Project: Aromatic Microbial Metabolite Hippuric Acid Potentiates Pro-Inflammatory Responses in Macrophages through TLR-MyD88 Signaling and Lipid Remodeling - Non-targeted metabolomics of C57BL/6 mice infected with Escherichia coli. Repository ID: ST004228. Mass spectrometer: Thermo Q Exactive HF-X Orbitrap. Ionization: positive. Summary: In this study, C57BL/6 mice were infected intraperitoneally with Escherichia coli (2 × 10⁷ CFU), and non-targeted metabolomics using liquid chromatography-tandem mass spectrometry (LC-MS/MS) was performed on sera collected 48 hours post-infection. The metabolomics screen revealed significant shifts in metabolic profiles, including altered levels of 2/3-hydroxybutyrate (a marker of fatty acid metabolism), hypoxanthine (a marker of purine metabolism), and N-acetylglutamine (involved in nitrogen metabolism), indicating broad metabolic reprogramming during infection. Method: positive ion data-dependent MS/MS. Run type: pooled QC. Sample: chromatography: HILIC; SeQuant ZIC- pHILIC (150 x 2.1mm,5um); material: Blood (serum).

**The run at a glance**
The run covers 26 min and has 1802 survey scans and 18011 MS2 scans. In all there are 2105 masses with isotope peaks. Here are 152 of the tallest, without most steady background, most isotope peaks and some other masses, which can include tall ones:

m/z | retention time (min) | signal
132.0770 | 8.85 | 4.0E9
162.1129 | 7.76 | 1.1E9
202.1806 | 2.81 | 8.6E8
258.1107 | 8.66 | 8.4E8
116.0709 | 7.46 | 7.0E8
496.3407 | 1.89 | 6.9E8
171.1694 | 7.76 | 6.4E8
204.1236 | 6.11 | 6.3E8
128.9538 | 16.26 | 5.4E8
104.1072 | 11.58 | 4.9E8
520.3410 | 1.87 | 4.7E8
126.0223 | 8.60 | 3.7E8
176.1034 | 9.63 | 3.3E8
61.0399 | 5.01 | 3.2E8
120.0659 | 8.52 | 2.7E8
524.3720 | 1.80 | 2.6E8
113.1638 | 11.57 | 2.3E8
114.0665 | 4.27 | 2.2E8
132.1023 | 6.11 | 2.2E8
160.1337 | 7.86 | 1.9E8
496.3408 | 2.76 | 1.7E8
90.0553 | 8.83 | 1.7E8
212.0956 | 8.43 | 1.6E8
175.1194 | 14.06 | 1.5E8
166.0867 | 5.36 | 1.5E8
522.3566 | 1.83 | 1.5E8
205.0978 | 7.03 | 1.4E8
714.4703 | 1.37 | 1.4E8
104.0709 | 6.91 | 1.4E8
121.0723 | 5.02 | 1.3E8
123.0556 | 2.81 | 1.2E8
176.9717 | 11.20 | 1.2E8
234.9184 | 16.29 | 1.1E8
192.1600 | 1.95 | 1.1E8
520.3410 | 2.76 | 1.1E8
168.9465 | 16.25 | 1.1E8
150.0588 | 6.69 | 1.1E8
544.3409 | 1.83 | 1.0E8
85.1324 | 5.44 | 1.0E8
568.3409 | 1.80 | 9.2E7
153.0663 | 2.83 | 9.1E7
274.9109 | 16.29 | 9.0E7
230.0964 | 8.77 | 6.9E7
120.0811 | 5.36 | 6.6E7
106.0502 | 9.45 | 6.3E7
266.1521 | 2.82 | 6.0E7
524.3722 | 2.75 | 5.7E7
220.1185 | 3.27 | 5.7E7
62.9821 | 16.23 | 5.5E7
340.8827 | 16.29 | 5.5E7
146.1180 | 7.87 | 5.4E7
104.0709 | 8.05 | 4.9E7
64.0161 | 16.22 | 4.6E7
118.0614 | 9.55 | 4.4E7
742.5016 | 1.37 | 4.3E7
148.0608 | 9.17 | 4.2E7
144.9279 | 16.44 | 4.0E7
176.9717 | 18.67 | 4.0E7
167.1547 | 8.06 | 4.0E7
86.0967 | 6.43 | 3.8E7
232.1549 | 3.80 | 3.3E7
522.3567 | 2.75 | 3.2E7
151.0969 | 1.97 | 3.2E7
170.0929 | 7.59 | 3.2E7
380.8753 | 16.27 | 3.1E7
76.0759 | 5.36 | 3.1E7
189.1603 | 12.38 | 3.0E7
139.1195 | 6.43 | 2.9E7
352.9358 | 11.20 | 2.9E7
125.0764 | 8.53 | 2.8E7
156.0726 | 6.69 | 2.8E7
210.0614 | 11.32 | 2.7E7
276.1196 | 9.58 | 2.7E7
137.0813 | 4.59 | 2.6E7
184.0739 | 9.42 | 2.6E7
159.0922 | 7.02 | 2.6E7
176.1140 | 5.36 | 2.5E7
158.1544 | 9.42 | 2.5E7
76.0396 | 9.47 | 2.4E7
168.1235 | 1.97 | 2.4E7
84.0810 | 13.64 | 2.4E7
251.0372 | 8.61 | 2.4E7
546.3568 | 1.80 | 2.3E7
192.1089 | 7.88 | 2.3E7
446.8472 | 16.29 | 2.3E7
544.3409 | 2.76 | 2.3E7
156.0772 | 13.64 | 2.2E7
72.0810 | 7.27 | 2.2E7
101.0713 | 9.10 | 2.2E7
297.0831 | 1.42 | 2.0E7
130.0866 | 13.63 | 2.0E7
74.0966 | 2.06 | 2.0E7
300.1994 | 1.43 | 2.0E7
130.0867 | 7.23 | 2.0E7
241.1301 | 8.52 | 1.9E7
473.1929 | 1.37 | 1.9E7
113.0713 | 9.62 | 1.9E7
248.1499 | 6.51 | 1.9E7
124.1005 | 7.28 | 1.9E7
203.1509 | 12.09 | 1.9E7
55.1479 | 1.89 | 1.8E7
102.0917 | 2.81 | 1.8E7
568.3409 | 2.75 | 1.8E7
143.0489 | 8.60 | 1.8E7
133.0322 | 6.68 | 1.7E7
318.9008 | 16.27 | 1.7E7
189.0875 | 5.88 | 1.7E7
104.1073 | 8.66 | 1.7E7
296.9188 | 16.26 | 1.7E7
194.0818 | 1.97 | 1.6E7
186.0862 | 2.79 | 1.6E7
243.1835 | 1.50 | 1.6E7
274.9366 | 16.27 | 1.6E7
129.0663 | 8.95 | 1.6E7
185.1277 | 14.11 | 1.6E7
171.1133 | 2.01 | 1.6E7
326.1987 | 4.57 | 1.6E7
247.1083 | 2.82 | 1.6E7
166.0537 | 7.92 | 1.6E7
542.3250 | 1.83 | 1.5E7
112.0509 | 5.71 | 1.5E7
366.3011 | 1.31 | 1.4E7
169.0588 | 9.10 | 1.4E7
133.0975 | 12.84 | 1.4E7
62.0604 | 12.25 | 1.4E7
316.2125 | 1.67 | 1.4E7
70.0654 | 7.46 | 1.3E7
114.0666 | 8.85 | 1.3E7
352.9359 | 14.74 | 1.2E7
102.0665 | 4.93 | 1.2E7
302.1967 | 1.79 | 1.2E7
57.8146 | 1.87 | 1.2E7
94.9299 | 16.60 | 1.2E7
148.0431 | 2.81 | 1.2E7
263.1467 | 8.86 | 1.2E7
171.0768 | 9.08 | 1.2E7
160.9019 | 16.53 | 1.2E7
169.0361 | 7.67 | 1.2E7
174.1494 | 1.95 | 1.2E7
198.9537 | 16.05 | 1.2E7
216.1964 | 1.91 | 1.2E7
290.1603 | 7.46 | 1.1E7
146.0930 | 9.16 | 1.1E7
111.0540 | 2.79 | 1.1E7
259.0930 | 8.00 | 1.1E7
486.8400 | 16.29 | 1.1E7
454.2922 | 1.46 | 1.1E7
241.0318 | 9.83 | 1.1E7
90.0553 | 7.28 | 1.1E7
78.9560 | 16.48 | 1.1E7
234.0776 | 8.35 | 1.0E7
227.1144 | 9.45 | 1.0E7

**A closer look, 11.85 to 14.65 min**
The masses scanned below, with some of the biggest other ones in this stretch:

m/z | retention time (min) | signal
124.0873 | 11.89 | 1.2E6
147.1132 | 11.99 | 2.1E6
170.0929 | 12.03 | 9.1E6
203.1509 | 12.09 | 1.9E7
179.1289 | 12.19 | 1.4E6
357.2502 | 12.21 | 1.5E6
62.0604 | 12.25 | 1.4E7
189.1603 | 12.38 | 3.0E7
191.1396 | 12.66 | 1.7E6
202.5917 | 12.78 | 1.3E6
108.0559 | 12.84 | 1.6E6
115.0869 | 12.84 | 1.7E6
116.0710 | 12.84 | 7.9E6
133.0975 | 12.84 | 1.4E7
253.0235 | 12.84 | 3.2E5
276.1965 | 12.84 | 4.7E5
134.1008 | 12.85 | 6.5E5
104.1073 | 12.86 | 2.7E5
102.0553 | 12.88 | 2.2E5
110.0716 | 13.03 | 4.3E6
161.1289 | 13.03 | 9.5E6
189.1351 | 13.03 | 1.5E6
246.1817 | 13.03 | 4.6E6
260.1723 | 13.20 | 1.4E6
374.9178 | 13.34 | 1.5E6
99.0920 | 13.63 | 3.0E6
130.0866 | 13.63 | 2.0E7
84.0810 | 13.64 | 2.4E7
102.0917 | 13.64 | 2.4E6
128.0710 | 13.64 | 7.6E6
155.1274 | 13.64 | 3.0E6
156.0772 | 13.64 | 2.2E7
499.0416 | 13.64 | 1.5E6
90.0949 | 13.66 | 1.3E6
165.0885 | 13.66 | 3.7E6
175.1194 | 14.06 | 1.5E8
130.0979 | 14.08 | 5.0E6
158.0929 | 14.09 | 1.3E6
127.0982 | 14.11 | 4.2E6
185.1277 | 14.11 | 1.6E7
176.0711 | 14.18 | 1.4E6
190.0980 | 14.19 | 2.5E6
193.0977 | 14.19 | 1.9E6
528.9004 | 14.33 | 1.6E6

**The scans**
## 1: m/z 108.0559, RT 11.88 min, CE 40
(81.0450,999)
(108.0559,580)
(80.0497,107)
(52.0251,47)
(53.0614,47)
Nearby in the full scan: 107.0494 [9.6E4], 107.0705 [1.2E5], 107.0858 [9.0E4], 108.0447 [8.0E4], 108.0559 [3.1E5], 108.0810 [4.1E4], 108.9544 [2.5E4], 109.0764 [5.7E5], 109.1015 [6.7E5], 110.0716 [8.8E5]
C5H6N3+; most likely C5H5N3 as [M+H]+. No structure assigned.
Peaks:
  81.0450 C4H5N2+ (loss of HCN)
  108.0559 C5H6N3+ (precursor)

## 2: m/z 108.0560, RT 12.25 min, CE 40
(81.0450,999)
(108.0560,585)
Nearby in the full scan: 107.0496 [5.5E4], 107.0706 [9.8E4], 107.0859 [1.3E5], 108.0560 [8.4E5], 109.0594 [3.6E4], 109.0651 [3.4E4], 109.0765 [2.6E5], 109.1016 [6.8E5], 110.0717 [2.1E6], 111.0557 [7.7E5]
C5H6N3+; most likely C5H5N3 as [M+H]+. No structure assigned.
Peaks:
  81.0450 C4H5N2+ (loss of HCN)
  108.0560 C5H6N3+ (precursor)

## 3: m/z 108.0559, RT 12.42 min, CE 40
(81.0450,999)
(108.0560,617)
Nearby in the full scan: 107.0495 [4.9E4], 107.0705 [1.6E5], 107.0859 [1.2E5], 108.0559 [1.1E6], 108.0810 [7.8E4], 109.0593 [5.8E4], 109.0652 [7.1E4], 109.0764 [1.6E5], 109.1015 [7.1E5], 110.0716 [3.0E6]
C5H6N3+; most likely C5H5N3 as [M+H]+. No structure assigned.
Peaks:
  81.0450 C4H5N2+ (loss of HCN)
  108.0560 C5H6N3+ (precursor)

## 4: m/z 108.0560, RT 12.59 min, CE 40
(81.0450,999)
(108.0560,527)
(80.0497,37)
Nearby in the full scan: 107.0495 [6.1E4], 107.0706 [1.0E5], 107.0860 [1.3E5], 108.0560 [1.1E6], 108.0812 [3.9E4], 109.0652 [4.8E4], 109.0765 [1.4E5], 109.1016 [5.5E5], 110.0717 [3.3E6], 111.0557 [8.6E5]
C5H6N3+; most likely C5H5N3 as [M+H]+. No structure assigned.
Peaks:
  81.0450 C4H5N2+ (loss of HCN)
  108.0560 C5H6N3+ (precursor)

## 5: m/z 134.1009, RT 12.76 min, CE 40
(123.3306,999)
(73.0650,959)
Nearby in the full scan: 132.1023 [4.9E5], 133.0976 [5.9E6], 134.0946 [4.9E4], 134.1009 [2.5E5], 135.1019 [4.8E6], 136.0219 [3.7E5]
Tentative composition C5H13N2O2+. The selected precursor is its M+1 isotope peak.

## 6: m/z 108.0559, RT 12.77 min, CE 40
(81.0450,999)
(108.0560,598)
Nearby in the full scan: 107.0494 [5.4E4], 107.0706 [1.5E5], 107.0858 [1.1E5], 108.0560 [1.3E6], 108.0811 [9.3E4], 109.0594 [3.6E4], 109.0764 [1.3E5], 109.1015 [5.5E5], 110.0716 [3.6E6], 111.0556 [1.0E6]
C5H6N3+; most likely C5H5N3 as [M+H]+. No structure assigned.
Peaks:
  81.0450 C4H5N2+ (loss of HCN)
  108.0560 C5H6N3+ (precursor)

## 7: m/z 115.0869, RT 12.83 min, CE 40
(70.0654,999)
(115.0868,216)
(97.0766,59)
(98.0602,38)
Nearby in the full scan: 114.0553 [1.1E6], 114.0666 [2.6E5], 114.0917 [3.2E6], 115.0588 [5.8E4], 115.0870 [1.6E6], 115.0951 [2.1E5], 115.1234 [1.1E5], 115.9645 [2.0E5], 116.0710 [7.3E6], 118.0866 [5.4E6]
C5H11N2O+; most likely C5H10N2O as [M+H]+. No structure assigned. Likely class: Carboxylic acids and derivatives.
Peaks:
  70.0654 C4H8N+ (loss of CH3NO)
  97.0766 C5H9N2+ (loss of H2O)
  115.0868 C5H11N2O+ (precursor)
Structure candidates, most likely first:
  0.37 3-aminopiperidin-2-one, NC1CCCNC1=O as [M+H]+
  0.06 prolinamide, NC(=O)C1CCCN1 as [M+H]+
  0.05 Ornithine, NCCCC(N)C(=O)O as [M+H-H2O]+
  0.52 none of these

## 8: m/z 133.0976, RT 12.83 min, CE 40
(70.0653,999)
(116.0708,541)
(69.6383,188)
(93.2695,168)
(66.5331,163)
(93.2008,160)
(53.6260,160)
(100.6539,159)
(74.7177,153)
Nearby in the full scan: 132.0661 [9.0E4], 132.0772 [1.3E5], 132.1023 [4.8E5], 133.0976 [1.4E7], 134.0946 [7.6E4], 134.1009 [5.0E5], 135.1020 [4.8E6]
[M+H]+ of C5H12N2O2, probably Ornithine, NCCCC(N)C(=O)O. Likely class: Carboxylic acids and derivatives.
Peaks:
  70.0653 C4H8N+ (loss of CH5NO2)
  116.0708 C5H10NO2+ (loss of NH3)
Structure candidates for C5H12N2O2 [M+H]+, most likely first:
  0.83 Ornithine, NCCCC(N)C(=O)O
  0.17 none of these

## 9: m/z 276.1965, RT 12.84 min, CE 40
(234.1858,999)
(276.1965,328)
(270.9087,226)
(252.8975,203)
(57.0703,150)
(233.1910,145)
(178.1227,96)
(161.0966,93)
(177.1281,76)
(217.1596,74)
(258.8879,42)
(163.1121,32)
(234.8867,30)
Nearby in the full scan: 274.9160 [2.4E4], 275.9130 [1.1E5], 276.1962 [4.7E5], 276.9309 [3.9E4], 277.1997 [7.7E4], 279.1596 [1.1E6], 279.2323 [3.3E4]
The ion is C17H26NO2+.
Peaks:
  57.0703 C4H9+
  161.0966 C11H13O+ (loss of C6H13NO)
  177.1281 C12H17O+ (loss of C5H9NO)
  178.1227 C11H16NO+ (loss of C6H10O)
  217.1596 C15H21O+ (loss of C2H5NO)
  233.1910 C16H25O+ (loss of HNCO)
  234.1858 C15H24NO+ (loss of C2H2O)
  276.1965 C17H26NO2+ (precursor)
Structure candidates for C17H25NO2 [M+H]+, most likely first:
  0.10 CC(C)(C)c1cc(C2CC(=O)N2)cc(C(C)(C)C)c1O (in silico)
  0.03 3-(3,5-ditert-butyl-2-hydroxyphenyl)prop-2-enamide, CC(C)(C)c1cc(C=CC(N)=O)c(O)c(C(C)(C)C)c1
  0.87 none of these

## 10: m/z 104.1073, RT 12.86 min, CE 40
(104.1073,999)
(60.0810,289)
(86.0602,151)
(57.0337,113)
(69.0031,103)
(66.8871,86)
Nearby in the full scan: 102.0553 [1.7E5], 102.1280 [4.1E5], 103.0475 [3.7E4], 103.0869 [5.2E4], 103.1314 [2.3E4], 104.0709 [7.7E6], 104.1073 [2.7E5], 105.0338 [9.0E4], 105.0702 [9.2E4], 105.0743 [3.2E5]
The ion is C5H14NO+. Likely class: Organonitrogen compounds.
Peaks:
  57.0337 C3H5O+
  60.0810 C3H10N+ (loss of C2H4O)
  104.1073 C5H14NO+ (precursor)

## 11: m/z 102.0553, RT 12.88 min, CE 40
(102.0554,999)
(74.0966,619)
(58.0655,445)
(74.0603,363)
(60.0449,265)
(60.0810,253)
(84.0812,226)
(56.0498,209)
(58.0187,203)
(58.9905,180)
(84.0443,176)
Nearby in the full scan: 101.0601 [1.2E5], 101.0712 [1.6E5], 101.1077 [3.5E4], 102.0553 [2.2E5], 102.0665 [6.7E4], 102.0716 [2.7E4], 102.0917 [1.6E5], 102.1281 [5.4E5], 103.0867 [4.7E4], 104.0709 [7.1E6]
C4H8NO2+; most likely C4H7NO2 as [M+H]+. No structure assigned. The spectrum may be mixed.

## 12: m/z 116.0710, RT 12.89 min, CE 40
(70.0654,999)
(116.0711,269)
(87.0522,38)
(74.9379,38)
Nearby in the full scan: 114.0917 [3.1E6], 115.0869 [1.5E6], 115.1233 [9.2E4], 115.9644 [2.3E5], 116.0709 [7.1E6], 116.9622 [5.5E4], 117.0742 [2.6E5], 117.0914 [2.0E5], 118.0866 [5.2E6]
Elutes with scan 8, and together they fit one molecule, C5H12N2O2, as [M+H]+ there and [M+H-NH3]+ here. That would make the ion C5H10NO2+.
Peaks:
  70.0654 C4H8N+ (loss of CH2O2)
  116.0711 C5H10NO2+ (precursor)

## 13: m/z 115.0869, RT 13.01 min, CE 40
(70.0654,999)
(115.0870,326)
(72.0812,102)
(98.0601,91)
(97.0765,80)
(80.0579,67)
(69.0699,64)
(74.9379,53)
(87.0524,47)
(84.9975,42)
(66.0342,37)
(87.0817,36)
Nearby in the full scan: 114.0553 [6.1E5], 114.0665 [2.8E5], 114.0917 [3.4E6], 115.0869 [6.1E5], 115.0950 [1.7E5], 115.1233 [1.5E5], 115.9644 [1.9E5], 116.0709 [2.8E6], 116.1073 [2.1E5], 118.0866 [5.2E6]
The ion is C5H11N2O+. Likely class: Carboxylic acids and derivatives.
Peaks:
  70.0654 C4H8N+ (loss of CH3NO)
  72.0812 C4H10N+ (loss of HNCO)
  97.0765 C5H9N2+ (loss of H2O)
  98.0601 C5H8NO+ (loss of NH3)
  115.0870 C5H11N2O+ (precursor)
Structure candidates, most likely first:
  0.18 3-aminopiperidin-2-one, NC1CCCNC1=O as [M+H]+
  0.18 Ornithine, NCCCC(N)C(=O)O as [M+H-H2O]+
  0.07 prolinamide, NC(=O)C1CCCN1 as [M+H]+
  0.57 none of these

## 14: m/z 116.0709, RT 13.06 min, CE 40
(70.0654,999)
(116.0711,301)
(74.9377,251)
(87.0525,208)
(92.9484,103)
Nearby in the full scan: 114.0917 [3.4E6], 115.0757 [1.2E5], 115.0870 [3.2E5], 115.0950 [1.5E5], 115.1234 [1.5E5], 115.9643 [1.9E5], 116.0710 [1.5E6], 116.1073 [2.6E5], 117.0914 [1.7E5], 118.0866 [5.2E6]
This mass peaks at the same time as that of scan 8, and the two masses fit one molecule, C5H12N2O2, as [M+H]+ there and [M+H-NH3]+ here. So this ion is probably C5H10NO2+.
Peaks:
  70.0654 C4H8N+ (loss of CH2O2)
  116.0711 C5H10NO2+ (precursor)

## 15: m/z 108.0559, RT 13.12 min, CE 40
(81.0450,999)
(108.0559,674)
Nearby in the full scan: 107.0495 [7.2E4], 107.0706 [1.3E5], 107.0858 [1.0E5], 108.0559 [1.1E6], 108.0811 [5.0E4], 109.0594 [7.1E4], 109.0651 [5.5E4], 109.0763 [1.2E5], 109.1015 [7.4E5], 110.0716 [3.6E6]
C5H6N3+; most likely C5H5N3 as [M+H]+. No structure assigned.
Peaks:
  81.0450 C4H5N2+ (loss of HCN)
  108.0559 C5H6N3+ (precursor)

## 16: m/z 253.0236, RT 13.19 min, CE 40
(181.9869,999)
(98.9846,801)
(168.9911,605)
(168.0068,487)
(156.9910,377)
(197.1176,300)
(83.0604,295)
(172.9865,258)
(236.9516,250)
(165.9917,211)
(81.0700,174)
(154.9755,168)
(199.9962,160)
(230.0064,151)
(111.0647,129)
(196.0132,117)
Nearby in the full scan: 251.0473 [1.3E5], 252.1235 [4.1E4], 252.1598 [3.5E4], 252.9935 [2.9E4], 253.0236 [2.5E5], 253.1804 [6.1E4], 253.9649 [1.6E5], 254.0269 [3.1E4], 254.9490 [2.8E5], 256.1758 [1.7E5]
Small ions: 83.0604 C4H7N2+. Formula: undetermined. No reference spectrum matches.

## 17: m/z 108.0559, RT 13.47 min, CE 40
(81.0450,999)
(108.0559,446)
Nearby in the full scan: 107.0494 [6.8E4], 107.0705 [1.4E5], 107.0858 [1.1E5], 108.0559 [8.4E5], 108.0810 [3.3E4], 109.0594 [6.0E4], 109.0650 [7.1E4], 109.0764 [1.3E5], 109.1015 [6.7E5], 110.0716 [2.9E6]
C5H6N3+; most likely C5H5N3 as [M+H]+. No structure assigned.
Peaks:
  81.0450 C4H5N2+ (loss of HCN)
  108.0559 C5H6N3+ (precursor)
Structure candidates for C5H5N3 [M+H]+, most likely first:
  0.14 2-(1H-imidazol-5-yl)acetonitrile, N#CCc1cnc[nH]1
  0.86 none of these

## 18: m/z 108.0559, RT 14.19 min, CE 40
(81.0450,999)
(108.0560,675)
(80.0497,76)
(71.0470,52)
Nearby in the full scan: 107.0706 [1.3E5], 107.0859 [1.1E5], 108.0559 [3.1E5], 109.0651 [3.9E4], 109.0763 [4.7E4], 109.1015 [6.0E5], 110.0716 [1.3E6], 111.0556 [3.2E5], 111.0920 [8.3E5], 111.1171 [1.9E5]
C5H6N3+; most likely C5H5N3 as [M+H]+. No structure assigned.
Peaks:
  81.0450 C4H5N2+ (loss of HCN)
  108.0560 C5H6N3+ (precursor)
Structure candidates for C5H5N3 [M+H]+, most likely first:
  0.18 2-(1H-imidazol-5-yl)acetonitrile, N#CCc1cnc[nH]1
  0.82 none of these

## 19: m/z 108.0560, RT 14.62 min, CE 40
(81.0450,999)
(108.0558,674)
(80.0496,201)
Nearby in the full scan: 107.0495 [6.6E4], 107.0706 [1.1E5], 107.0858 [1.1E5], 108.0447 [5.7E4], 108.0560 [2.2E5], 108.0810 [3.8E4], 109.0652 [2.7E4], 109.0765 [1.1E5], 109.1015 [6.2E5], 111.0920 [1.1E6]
C5H6N3+; most likely C5H5N3 as [M+H]+. No structure assigned.
Peaks:
  81.0450 C4H5N2+ (loss of HCN)
  108.0558 C5H6N3+ (precursor)
Structure candidates for C5H5N3 [M+H]+, most likely first:
  0.18 2-(1H-imidazol-5-yl)acetonitrile, N#CCc1cnc[nH]1
  0.82 none of these

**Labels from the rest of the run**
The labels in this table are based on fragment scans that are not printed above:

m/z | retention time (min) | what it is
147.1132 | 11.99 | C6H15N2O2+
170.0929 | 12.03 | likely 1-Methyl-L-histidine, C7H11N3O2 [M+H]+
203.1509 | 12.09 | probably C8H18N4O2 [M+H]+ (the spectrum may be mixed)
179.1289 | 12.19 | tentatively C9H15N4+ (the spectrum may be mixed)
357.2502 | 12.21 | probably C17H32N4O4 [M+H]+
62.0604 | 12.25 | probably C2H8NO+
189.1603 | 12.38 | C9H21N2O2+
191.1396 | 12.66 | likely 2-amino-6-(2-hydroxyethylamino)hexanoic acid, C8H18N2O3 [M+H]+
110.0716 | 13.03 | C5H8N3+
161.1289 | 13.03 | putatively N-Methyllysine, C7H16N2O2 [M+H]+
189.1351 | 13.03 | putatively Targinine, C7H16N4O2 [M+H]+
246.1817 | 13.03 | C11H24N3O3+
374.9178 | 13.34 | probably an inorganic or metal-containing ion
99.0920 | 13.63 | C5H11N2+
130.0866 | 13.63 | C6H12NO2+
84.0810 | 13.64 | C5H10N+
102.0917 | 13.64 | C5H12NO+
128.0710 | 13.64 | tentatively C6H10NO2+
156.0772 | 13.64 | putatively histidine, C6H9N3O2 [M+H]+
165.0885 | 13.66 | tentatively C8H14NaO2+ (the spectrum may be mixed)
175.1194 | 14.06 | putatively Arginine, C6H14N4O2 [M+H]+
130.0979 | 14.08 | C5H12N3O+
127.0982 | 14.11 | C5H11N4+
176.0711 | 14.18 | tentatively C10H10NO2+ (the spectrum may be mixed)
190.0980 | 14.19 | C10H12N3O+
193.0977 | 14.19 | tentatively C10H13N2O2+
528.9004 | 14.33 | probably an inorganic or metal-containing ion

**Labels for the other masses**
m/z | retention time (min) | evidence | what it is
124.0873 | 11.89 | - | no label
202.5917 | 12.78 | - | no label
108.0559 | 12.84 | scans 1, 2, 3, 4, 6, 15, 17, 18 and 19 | probably C5H5N3 [M+H]+
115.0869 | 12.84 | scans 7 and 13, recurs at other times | probably C5H10N2O [M+H]+ (perhaps background, or a peak's tail)
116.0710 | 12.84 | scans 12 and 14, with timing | probably [M+H-NH3]+ of the molecule that gives 133.0975 (likely Ornithine)
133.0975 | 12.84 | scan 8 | likely Ornithine, C5H12N2O2 [M+H]+
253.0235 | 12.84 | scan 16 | no label
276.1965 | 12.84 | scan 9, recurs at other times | C17H26NO2+ (perhaps background, or a peak's tail)
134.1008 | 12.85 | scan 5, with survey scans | probably an isotope peak of 133.0975
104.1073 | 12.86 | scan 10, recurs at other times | C5H14NO+ (perhaps background, or a peak's tail)
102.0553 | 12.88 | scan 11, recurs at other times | probably C4H7NO2 [M+H]+ (the spectrum may be mixed) (perhaps background, or a peak's tail)
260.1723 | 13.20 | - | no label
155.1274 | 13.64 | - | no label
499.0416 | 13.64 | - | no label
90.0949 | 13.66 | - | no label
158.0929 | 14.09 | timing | probably [M+H-NH3]+ of the molecule that gives 175.1194 (putatively Arginine)
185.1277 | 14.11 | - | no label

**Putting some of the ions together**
- At 12.84 min, 2 masses probably come from one molecule, likely Ornithine (C5H12N2O2): 133.0975 [M+H]+ and 116.0710 [M+H-NH3]+.
- At 14.06 min, 2 masses probably come from one molecule, putatively Arginine (C6H14N4O2): 175.1194 [M+H]+ and 158.0929 [M+H-NH3]+.